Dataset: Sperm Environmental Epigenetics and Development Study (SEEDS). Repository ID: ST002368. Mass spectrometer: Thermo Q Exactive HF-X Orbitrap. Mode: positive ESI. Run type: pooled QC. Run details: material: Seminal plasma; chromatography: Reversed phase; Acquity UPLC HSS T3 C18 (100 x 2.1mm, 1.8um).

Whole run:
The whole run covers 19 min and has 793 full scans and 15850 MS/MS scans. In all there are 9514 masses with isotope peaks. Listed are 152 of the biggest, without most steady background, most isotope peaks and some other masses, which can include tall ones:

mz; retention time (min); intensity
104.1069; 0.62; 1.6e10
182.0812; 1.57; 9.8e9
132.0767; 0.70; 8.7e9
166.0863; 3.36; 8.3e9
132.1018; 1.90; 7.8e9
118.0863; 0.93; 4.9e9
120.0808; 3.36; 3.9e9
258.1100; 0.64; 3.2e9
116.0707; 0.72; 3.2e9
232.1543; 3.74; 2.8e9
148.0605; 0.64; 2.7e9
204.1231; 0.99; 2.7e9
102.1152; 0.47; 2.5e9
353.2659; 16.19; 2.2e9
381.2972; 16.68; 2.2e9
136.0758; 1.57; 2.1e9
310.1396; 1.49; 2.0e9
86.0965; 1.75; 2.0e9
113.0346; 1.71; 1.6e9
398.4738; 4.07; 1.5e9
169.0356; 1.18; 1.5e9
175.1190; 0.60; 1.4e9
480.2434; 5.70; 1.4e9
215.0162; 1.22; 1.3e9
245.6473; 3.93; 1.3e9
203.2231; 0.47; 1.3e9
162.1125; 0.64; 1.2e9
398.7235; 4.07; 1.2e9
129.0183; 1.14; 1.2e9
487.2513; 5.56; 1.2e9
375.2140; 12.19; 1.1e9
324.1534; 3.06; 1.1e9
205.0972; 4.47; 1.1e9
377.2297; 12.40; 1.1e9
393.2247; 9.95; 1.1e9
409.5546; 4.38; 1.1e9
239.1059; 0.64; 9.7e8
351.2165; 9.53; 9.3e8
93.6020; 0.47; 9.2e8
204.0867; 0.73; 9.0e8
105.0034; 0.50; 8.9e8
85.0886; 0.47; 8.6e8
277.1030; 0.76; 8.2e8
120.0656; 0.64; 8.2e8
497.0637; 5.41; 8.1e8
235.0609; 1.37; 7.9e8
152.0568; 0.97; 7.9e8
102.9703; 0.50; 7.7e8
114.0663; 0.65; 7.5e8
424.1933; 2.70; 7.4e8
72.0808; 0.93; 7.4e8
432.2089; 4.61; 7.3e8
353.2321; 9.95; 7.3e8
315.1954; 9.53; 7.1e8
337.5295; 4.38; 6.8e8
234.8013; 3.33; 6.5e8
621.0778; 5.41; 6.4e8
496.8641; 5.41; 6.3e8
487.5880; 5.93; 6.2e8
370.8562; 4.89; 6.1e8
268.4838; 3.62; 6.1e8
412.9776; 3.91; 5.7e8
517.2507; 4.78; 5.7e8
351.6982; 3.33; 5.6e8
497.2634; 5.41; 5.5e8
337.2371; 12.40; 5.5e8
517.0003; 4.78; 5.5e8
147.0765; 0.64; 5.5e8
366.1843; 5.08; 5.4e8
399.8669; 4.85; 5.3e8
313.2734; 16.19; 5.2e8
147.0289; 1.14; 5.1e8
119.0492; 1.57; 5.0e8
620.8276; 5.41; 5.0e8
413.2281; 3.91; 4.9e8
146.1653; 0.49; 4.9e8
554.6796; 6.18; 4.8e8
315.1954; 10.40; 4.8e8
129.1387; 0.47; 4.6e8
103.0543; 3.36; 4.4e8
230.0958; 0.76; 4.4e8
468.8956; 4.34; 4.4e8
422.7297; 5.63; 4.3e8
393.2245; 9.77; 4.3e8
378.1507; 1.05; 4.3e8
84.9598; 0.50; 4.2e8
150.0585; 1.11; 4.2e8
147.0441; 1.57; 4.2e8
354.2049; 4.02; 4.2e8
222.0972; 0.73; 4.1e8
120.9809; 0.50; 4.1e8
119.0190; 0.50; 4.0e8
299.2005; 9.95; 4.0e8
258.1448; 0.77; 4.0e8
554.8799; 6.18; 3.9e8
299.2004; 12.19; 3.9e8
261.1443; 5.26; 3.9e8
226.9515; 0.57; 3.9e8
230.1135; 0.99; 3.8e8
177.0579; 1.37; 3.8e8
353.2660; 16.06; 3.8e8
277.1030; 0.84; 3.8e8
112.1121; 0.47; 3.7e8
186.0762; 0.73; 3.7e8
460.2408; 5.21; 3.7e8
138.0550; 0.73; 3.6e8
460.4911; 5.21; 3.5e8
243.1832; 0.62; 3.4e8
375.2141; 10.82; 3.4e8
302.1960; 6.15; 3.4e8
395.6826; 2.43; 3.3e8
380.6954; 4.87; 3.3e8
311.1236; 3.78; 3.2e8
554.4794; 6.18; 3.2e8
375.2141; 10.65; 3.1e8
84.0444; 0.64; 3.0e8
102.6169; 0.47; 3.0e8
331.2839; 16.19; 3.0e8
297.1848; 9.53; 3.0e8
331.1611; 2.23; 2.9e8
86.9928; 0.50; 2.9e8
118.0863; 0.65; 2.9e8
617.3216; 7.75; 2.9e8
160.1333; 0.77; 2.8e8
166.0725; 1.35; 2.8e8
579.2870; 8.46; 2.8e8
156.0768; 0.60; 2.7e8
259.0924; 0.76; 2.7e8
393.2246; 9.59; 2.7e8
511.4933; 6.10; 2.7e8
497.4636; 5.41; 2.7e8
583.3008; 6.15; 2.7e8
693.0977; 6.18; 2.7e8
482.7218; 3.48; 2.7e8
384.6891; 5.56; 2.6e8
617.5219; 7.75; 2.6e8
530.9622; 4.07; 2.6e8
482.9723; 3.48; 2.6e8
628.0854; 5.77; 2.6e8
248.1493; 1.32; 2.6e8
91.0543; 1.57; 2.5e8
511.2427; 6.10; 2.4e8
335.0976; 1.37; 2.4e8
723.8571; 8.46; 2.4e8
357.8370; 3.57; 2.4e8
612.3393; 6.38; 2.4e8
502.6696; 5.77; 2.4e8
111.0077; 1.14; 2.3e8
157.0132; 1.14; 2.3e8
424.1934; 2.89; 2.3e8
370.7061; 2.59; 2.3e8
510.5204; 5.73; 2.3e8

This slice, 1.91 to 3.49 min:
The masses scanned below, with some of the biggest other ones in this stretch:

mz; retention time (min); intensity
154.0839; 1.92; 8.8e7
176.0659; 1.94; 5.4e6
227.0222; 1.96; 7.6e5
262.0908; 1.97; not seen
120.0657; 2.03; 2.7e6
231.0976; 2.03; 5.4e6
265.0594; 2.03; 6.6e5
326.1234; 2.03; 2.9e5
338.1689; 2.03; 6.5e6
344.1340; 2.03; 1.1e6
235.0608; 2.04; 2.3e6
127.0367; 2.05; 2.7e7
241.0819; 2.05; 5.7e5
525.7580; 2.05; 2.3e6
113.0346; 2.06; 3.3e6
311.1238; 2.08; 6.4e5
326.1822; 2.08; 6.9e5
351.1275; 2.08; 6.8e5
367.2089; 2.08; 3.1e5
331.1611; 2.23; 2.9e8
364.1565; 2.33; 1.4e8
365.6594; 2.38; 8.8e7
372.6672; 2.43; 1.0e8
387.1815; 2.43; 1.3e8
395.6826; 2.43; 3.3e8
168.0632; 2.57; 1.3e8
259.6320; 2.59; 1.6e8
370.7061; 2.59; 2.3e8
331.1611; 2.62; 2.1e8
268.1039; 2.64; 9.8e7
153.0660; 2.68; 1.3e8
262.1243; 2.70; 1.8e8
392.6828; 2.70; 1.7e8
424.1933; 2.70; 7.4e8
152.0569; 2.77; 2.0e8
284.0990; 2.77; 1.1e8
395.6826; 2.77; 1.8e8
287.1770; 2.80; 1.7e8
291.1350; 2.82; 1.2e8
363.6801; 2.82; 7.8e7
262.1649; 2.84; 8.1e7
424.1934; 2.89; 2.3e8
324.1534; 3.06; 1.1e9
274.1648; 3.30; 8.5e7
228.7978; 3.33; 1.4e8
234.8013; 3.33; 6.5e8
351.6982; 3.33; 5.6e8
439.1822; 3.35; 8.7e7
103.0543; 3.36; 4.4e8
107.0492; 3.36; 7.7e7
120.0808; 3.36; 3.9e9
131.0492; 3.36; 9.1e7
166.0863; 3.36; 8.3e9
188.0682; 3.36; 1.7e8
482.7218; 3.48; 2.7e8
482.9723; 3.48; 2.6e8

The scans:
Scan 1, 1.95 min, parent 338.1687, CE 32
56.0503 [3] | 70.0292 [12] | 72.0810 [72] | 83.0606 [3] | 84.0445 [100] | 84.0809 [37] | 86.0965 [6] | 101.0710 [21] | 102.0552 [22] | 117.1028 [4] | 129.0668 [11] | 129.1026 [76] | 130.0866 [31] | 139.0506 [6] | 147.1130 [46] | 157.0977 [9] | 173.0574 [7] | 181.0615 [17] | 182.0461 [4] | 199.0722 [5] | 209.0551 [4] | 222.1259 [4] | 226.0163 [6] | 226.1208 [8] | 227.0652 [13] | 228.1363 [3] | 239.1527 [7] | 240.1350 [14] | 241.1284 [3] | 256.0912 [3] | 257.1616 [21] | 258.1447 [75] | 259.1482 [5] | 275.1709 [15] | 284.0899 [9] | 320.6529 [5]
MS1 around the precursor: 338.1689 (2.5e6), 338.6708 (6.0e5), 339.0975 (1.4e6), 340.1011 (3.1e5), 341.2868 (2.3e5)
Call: By mass alone: 157.0977 C7H13N2O2+, 147.1130 C6H15N2O2+, 139.0506 C6H7N2O2+, 130.0866 C6H12NO2+, 129.1026 C6H13N2O+, 102.0552 C4H8NO2+, 101.0710 C4H9N2O+, 86.0965 C5H12N+, 84.0809 C5H10N+, 84.0445 C4H6NO+, 72.0810 C4H10N+, 70.0292 C3H4NO+. Commonly read as 84.0809 (lysine or pipecolate immonium), 84.0445 (glutamate or glutamine fragment), though other structures fit. Tentative formulas, best first: C14H25N3NaO5+ 0.14. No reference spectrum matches.

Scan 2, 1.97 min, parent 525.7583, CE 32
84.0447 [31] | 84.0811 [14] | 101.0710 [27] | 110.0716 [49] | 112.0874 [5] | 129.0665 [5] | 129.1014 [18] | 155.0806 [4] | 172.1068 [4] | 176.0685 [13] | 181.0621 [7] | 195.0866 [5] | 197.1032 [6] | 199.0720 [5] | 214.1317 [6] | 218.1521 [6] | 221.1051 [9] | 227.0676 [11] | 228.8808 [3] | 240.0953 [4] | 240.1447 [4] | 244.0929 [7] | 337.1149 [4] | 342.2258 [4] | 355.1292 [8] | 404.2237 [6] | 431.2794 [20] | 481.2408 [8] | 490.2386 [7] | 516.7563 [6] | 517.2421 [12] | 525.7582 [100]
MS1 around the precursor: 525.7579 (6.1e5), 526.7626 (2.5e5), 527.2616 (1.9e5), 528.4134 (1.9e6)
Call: By mass alone: 129.0665 C5H9N2O2+, 112.0874 C5H10N3+, 110.0716 C5H8N3+, 101.0710 C4H9N2O+, 84.0811 C5H10N+, 84.0447 C4H6NO+. Commonly read as 110.0716 (histidine immonium), 84.0811 (lysine or pipecolate immonium), 84.0447 (glutamate or glutamine fragment), though other structures fit. No formula scored well. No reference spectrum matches.

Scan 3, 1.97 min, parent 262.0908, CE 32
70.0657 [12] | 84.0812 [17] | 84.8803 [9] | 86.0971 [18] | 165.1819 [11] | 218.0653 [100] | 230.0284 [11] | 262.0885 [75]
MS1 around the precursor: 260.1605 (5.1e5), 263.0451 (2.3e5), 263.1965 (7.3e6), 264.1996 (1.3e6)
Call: By mass alone: 84.0812 C5H10N+, 70.0657 C4H8N+. Commonly read as 84.0812 (lysine or pipecolate immonium), though other structures fit. No formula scored well. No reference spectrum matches.

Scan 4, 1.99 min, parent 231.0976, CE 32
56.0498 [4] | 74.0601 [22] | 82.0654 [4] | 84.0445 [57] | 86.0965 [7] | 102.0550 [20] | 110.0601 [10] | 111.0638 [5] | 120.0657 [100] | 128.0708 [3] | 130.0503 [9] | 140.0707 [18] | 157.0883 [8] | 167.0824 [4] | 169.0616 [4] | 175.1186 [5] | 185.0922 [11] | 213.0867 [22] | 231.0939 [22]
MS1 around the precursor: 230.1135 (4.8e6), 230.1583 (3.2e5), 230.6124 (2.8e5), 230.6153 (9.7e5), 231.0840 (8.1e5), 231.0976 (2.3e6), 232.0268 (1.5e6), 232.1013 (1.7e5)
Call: The ion is C9H15N2O5+.
Peaks:
- 56.0498: C3H6N+
- 74.0601: C3H8NO+
- 84.0445: C4H6NO+
- 86.0965: C5H12N+
- 102.0550: C4H8NO2+
- 110.0601: C6H8NO+
- 120.0657: C4H10NO3+
- 130.0503: C5H8NO3+
- 140.0707: C7H10NO2+ loss of C2H5NO3
- 167.0824: C8H11N2O2+ loss of CH2O2 + H2O
- 185.0922: C8H13N2O3+ loss of CH2O2
- 213.0867: C9H13N2O4+ loss of H2O
Structure candidates, most likely first:
- CC(O)C(NC(=O)C1CCC(=O)N1)C(=O)O as [M+H]+, p=0.25
- Glu-Thr, CC(O)C(NC(=O)C(N)CCC(=O)O)C(=O)O as [M+H-H2O]+, p=0.20
- gamma-glutamylthreonine, CC(O)C(NC(=O)CCC(N)C(=O)O)C(=O)O as [M+H-H2O]+, p=0.04
- other, p=0.51

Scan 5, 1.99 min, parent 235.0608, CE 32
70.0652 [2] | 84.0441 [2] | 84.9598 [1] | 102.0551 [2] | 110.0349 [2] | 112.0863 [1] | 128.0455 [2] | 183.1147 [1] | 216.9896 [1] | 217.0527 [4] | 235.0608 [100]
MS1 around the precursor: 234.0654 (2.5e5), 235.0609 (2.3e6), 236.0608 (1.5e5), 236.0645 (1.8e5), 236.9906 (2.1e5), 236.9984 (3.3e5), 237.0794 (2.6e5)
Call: Probably not a sample metabolite as such: iron adduct ion, FeC6H17N3O3+. This scan alone may not settle the call.

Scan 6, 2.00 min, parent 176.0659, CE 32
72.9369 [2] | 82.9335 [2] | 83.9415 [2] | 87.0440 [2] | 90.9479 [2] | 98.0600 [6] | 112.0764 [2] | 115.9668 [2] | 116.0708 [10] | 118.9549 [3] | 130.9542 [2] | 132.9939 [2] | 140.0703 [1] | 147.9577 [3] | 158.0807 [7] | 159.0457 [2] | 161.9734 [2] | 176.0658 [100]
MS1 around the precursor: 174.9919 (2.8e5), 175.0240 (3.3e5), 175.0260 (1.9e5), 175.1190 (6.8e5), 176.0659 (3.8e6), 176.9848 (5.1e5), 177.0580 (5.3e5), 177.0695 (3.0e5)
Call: Likely inorganic or metal-containing ion. This scan alone may not settle the call.

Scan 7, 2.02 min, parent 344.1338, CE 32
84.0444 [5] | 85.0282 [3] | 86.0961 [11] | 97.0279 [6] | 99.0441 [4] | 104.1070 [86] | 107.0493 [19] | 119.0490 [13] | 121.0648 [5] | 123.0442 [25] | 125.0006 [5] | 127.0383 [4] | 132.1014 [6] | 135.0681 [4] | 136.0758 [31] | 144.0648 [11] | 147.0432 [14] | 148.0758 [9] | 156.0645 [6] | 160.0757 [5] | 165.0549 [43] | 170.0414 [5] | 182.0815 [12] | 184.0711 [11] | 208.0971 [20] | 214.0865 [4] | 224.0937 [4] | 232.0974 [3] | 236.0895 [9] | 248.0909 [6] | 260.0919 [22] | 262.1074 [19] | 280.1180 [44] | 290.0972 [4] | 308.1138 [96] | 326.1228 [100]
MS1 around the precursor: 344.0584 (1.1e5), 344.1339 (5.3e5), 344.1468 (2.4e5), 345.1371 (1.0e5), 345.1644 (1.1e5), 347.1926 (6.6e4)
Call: Ion C15H22NO8+, likely [M+H]+ of C15H21NO8; structure open.
Peaks:
- 84.0444: C4H6NO+
- 86.0961: C5H12N+
- 97.0279: C5H5O2+
- 99.0441: C5H7O2+
- 104.1070: C5H14NO+
- 107.0493: C7H7O+
- 119.0490: C8H7O+
- 121.0648: C8H9O+
- 123.0442: C7H7O2+
- 132.1014: C6H14NO2+
- 136.0758: C8H10NO+
- 144.0648: C6H10NO3+
- 147.0432: C9H7O2+
- 148.0758: C9H10NO+
- 160.0757: C10H10NO+
- 165.0549: C9H9O3+
- 182.0815: C9H12NO3+
- 208.0971: C11H14NO3+
- 260.0919: C14H14NO4+
- 262.1074: C14H16NO4+
- 280.1180: C14H18NO5+ loss of CH2O2 + H2O
- 308.1138: C15H18NO6+ loss of 2 H2O
- 326.1228: C15H20NO7+ loss of H2O
Structure candidates for C15H21NO8 [M+H]+, most likely first:
- N-(1-deoxy-fructopyranos-1-yl)-tyrosine betaine, O=C(O)C(Cc1ccc(O)cc1)NCC1(O)OCC(O)C(O)C1O, p=0.18
- N-Fructosyl tyrosine, O=C(O)C(Cc1ccc(O)cc1)NCC1(O)OC(CO)C(O)C1O, p=0.17
- O=C(O)C(Cc1ccc(O)cc1)NCC(=O)C(O)C(O)C(O)CO, p=0.03
- other, p=0.62

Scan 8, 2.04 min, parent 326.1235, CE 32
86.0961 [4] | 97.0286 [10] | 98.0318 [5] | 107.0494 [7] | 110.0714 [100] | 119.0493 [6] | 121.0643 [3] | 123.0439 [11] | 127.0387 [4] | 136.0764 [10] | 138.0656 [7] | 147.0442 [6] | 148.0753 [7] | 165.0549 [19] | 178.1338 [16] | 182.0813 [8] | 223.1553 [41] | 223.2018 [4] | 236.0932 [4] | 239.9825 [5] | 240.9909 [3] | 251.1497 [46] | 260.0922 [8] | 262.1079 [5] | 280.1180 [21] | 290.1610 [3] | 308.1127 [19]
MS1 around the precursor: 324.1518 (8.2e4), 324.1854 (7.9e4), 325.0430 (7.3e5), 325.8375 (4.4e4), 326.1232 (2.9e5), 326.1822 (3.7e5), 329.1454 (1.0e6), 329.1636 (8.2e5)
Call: Tentative composition C15H20NO7+. The spectrum may be mixed.

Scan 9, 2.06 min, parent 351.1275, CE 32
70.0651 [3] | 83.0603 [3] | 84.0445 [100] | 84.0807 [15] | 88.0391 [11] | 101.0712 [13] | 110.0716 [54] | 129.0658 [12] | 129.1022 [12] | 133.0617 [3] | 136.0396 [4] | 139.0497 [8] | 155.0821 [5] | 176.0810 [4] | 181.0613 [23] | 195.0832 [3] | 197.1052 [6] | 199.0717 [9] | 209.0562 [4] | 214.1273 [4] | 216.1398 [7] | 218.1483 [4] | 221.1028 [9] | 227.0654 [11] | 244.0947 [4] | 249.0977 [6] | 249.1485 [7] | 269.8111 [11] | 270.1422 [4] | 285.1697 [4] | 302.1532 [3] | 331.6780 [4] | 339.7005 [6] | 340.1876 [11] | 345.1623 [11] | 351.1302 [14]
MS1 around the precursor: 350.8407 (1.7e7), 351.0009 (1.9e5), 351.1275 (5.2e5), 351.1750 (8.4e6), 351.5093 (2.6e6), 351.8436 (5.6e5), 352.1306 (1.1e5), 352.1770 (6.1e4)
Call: Tentative composition C13H20N4NaO6+. This scan alone may not settle the call. The spectrum may be mixed.
Peaks:
- 84.0445: C4H6NO+
- 84.0807: C5H10N+
- 88.0391: C3H6NO2+
- 101.0712: C4H9N2O+
- 110.0716: C5H8N3+
- 129.0658: C5H9N2O2+
- 129.1022: C6H13N2O+
- 136.0396: C7H6NO2+
- 139.0497: C6H7N2O2+
- 155.0821: C7H11N2O2+
- 181.0613: C8H9N2O3+
- 197.1052: C11H14N2Na+
- 199.0717: C8H11N2O4+
- 244.0947: C12H15NNaO3+
- 249.0977: C11H13N4O3+
- 351.1302: C13H20N4NaO6+ (precursor)

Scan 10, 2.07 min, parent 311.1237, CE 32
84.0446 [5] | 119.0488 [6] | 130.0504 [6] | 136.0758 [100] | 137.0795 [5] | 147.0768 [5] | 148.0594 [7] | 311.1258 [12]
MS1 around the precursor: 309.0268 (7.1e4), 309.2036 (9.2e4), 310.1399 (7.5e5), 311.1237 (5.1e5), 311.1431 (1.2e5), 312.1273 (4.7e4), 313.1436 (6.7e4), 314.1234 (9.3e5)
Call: Likely tyrosylglutamic acid, NC(Cc1ccc(O)cc1)C(=O)NC(CCC(=O)O)C(=O)O or a close isomer (C14H18N2O6, [M+H]+).
Peaks:
- 84.0446: C4H6NO+
- 119.0488: C8H7O+
- 130.0504: C5H8NO3+
- 136.0758: C8H10NO+
- 147.0768: C5H11N2O3+
- 311.1258: C14H19N2O6+ (precursor)

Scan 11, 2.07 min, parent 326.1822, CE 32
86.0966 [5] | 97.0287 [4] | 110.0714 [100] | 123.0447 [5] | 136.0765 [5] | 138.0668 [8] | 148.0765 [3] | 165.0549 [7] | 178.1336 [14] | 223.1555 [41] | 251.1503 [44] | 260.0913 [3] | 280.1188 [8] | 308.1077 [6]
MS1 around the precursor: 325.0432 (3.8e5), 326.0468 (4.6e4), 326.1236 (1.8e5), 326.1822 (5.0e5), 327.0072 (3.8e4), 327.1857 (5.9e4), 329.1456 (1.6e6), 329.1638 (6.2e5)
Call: [M+H]+ of C14H23N5O4; a weak lead is CC(C)CC(NC(=O)C(N)Cc1cnc[nH]1)C(=O)NCC(=O)O or something close to it.
Peaks:
- 86.0966: C5H12N+
- 110.0714: C5H8N3+
- 123.0447: C7H7O2+
- 136.0765: C8H10NO+
- 138.0668: C6H8N3O+
- 165.0549: C9H9O3+
- 178.1336: C10H16N3+
- 223.1555: C11H19N4O+
- 251.1503: C12H19N4O2+ loss of C2H5NO2
Structure candidates for C14H23N5O4 [M+H]+, most likely first:
- CC(C)CC(NC(=O)C(N)Cc1cnc[nH]1)C(=O)NCC(=O)O, p=0.17
- CCC(C)C(NC(=O)C(N)Cc1cnc[nH]1)C(=O)NCC(=O)O, p=0.05
- other, p=0.78

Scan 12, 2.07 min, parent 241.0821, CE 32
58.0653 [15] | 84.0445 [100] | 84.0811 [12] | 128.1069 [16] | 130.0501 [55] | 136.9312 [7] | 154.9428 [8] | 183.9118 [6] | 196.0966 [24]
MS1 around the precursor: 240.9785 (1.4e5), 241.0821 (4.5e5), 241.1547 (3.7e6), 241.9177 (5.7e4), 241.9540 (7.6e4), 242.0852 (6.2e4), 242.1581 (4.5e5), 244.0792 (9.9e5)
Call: The ion is C10H13N2O5+. This scan alone may not settle the call. The spectrum may be mixed.
Peaks:
- 58.0653: C3H8N+
- 84.0445: C4H6NO+
- 84.0811: C5H10N+
- 130.0501: C5H8NO3+
Structure candidates for C10H14N2O6 [M+H-H2O]+, most likely first:
- PyroGlu-Glu, O=C(O)CCC(NC(=O)C1CCC(=O)N1)C(=O)O, p=0.19
- O=C(O)CCC1N=C(O)C(CCC(=O)O)N=C1O, p=0.04
- NC(CCC(=O)O)C(=O)N1C(=O)CCC1C(=O)O (in silico), p=0.03
- other, p=0.74

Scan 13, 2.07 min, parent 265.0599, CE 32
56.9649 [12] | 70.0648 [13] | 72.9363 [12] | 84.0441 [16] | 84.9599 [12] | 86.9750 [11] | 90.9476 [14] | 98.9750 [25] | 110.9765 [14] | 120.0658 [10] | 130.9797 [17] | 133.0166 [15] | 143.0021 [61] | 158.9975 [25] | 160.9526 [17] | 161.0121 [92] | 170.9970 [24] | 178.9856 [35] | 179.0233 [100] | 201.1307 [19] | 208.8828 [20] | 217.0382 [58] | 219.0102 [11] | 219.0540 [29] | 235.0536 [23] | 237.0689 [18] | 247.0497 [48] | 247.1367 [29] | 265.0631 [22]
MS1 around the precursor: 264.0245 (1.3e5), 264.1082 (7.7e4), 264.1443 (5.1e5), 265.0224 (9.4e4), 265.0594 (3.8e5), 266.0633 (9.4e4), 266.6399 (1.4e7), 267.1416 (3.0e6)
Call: Neutral losses: H2O to 247.0497, CH2O2 to 219.0540, C5H8O4 to 133.0166. By mass alone: 120.0658 C4H10NO3+, 84.0441 C4H6NO+, 70.0648 C4H8N+. Commonly read as 84.0441 (glutamate or glutamine fragment), though other structures fit. No formula scored well. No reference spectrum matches.

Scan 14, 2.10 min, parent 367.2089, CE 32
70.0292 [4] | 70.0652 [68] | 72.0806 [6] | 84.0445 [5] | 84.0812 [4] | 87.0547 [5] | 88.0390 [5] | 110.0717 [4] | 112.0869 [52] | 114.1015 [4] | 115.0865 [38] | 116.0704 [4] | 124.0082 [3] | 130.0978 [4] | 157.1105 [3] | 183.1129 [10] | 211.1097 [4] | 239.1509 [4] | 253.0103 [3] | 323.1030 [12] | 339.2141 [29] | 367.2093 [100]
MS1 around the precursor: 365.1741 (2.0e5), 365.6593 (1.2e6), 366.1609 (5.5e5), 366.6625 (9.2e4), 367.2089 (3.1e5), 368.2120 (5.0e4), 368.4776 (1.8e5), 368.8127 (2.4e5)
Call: Tentative composition C16H27N6O4+.
Peaks:
- 70.0292: C3H4NO+
- 70.0652: C4H8N+
- 72.0806: C4H10N+
- 84.0445: C4H6NO+
- 84.0812: C5H10N+
- 87.0547: C3H7N2O+
- 88.0390: C3H6NO2+
- 110.0717: C5H8N3+
- 112.0869: C5H10N3+
- 115.0865: C5H11N2O+
- 116.0704: C5H10NO2+
- 130.0978: C5H12N3O+
- 183.1129: C9H15N2O2+
- 239.1509: C11H19N4O2+
- 339.2141: C15H27N6O3+ loss of CO
- 367.2093: C16H27N6O4+ (precursor)

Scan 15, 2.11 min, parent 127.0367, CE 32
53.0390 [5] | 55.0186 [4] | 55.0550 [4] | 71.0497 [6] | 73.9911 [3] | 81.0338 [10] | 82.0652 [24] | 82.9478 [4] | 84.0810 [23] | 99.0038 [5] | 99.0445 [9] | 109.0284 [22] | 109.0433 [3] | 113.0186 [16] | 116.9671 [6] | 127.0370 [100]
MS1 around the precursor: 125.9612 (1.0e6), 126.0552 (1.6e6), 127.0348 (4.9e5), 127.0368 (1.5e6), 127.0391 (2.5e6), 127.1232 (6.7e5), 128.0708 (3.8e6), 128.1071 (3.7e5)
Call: By mass alone: 71.0497 C4H7O+. No formula scored well. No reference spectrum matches. The spectrum may be mixed.

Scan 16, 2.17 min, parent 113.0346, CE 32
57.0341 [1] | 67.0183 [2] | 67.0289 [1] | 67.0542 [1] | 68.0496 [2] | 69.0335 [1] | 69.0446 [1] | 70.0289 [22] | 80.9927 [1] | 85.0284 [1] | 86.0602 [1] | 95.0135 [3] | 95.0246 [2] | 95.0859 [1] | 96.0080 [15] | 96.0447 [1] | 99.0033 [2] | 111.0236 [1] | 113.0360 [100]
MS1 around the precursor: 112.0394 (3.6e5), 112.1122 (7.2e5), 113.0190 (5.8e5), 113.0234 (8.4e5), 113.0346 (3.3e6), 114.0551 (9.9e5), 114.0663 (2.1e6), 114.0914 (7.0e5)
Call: Likely Uracil, O=c1cc[nH]c(=O)[nH]1 or a close isomer (C4H4N2O2, [M+H]+).
Peaks:
- 57.0341: C3H5O+ loss of CN2O
- 70.0289: C3H4NO+ loss of HNCO
- 95.0246: C4H3N2O+ loss of H2O
- 96.0080: C4H2NO2+ loss of NH3
- 113.0360: C4H5N2O2+ (precursor)
Structure candidates for C4H4N2O2 [M+H]+, most likely first:
- Uracil, O=c1cc[nH]c(=O)[nH]1, p=0.42
- other, p=0.58

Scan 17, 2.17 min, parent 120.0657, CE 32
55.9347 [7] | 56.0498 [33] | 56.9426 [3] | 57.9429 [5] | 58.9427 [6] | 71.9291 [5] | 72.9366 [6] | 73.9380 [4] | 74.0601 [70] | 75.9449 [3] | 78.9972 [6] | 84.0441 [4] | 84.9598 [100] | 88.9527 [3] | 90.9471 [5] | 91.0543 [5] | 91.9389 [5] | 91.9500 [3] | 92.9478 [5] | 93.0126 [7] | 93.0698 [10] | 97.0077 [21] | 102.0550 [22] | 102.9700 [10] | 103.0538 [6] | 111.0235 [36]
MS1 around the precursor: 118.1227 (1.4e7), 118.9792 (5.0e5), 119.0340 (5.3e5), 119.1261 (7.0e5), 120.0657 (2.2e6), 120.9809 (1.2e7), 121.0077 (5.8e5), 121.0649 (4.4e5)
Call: Tentatively threonine, CC(O)C(N)C(=O)O (C4H9NO3, [M+H]+).

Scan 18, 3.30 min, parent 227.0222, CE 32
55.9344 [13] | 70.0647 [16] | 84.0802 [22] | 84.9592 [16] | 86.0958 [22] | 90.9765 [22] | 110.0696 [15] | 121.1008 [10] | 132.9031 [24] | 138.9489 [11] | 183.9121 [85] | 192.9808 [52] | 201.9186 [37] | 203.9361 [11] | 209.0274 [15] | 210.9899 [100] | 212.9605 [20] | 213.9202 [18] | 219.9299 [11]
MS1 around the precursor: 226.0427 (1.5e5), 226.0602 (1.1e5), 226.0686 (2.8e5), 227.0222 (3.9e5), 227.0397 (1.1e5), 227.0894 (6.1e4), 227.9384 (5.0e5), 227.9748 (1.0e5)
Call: Likely inorganic or metal-containing ion.

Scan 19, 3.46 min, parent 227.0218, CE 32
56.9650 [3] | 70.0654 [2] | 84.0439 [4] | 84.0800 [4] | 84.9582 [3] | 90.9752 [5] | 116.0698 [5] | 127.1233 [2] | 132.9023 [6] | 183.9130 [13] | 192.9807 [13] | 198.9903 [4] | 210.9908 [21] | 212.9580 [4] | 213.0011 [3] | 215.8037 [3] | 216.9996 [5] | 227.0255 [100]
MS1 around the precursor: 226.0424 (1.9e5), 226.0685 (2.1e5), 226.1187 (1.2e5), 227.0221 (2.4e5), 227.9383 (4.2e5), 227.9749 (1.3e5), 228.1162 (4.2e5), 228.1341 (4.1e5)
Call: Likely inorganic or metal-containing ion.

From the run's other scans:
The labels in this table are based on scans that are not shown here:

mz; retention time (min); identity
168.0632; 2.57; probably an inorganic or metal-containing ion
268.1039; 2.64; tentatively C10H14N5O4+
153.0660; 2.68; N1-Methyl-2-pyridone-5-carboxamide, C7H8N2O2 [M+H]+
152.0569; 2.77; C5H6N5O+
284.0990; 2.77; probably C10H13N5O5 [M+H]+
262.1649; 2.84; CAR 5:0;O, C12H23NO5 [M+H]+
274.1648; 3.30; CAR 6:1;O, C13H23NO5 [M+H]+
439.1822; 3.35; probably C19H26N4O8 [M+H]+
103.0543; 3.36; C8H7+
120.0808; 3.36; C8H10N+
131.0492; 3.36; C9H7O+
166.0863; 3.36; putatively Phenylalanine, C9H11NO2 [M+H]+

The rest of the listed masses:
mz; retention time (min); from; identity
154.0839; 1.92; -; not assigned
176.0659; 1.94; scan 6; probably an inorganic or metal-containing ion
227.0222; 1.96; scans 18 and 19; probably an inorganic or metal-containing ion
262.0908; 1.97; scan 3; not assigned
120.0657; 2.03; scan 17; tentatively threonine, C4H9NO3 [M+H]+
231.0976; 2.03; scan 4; C9H15N2O5+
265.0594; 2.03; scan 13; not assigned
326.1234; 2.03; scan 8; tentatively C15H20NO7+ (the spectrum may be mixed)
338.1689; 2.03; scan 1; not assigned
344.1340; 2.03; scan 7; probably C15H21NO8 [M+H]+
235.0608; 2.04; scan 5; probably an iron adduct ion
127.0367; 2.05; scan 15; not assigned
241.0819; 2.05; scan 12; probably C10H13N2O5+ (the spectrum may be mixed)
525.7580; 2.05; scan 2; not assigned
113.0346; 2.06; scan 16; likely Uracil or an isomer, C4H4N2O2 [M+H]+
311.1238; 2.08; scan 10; likely tyrosylglutamic acid or an isomer, C14H18N2O6 [M+H]+
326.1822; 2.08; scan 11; tentatively CC(C)CC(NC(=O)C(N)Cc1cnc[nH]1)C(=O)NCC(=O)O or an isomer, C14H23N5O4 [M+H]+
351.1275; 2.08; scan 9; tentatively C13H20N4NaO6+ (the spectrum may be mixed)
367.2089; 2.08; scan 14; tentatively C16H27N6O4+
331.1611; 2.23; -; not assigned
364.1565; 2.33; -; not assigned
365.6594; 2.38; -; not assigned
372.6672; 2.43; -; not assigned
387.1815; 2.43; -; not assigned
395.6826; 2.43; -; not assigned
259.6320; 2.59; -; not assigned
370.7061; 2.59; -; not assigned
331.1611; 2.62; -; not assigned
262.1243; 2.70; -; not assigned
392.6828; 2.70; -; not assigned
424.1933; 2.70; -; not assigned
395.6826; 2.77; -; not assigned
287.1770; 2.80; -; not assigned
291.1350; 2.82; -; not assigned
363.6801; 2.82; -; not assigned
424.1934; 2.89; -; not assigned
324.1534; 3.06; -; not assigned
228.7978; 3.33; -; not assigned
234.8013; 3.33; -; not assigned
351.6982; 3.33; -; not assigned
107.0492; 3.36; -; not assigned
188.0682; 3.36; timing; probably [M+Na]+ of the molecule that gives 166.0863 (putatively Phenylalanine)
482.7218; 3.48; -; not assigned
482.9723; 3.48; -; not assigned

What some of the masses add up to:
- At 3.36 min, 2 masses probably come from one molecule, putatively Phenylalanine (C9H11NO2): 166.0863 [M+H]+ and 188.0682 [M+Na]+.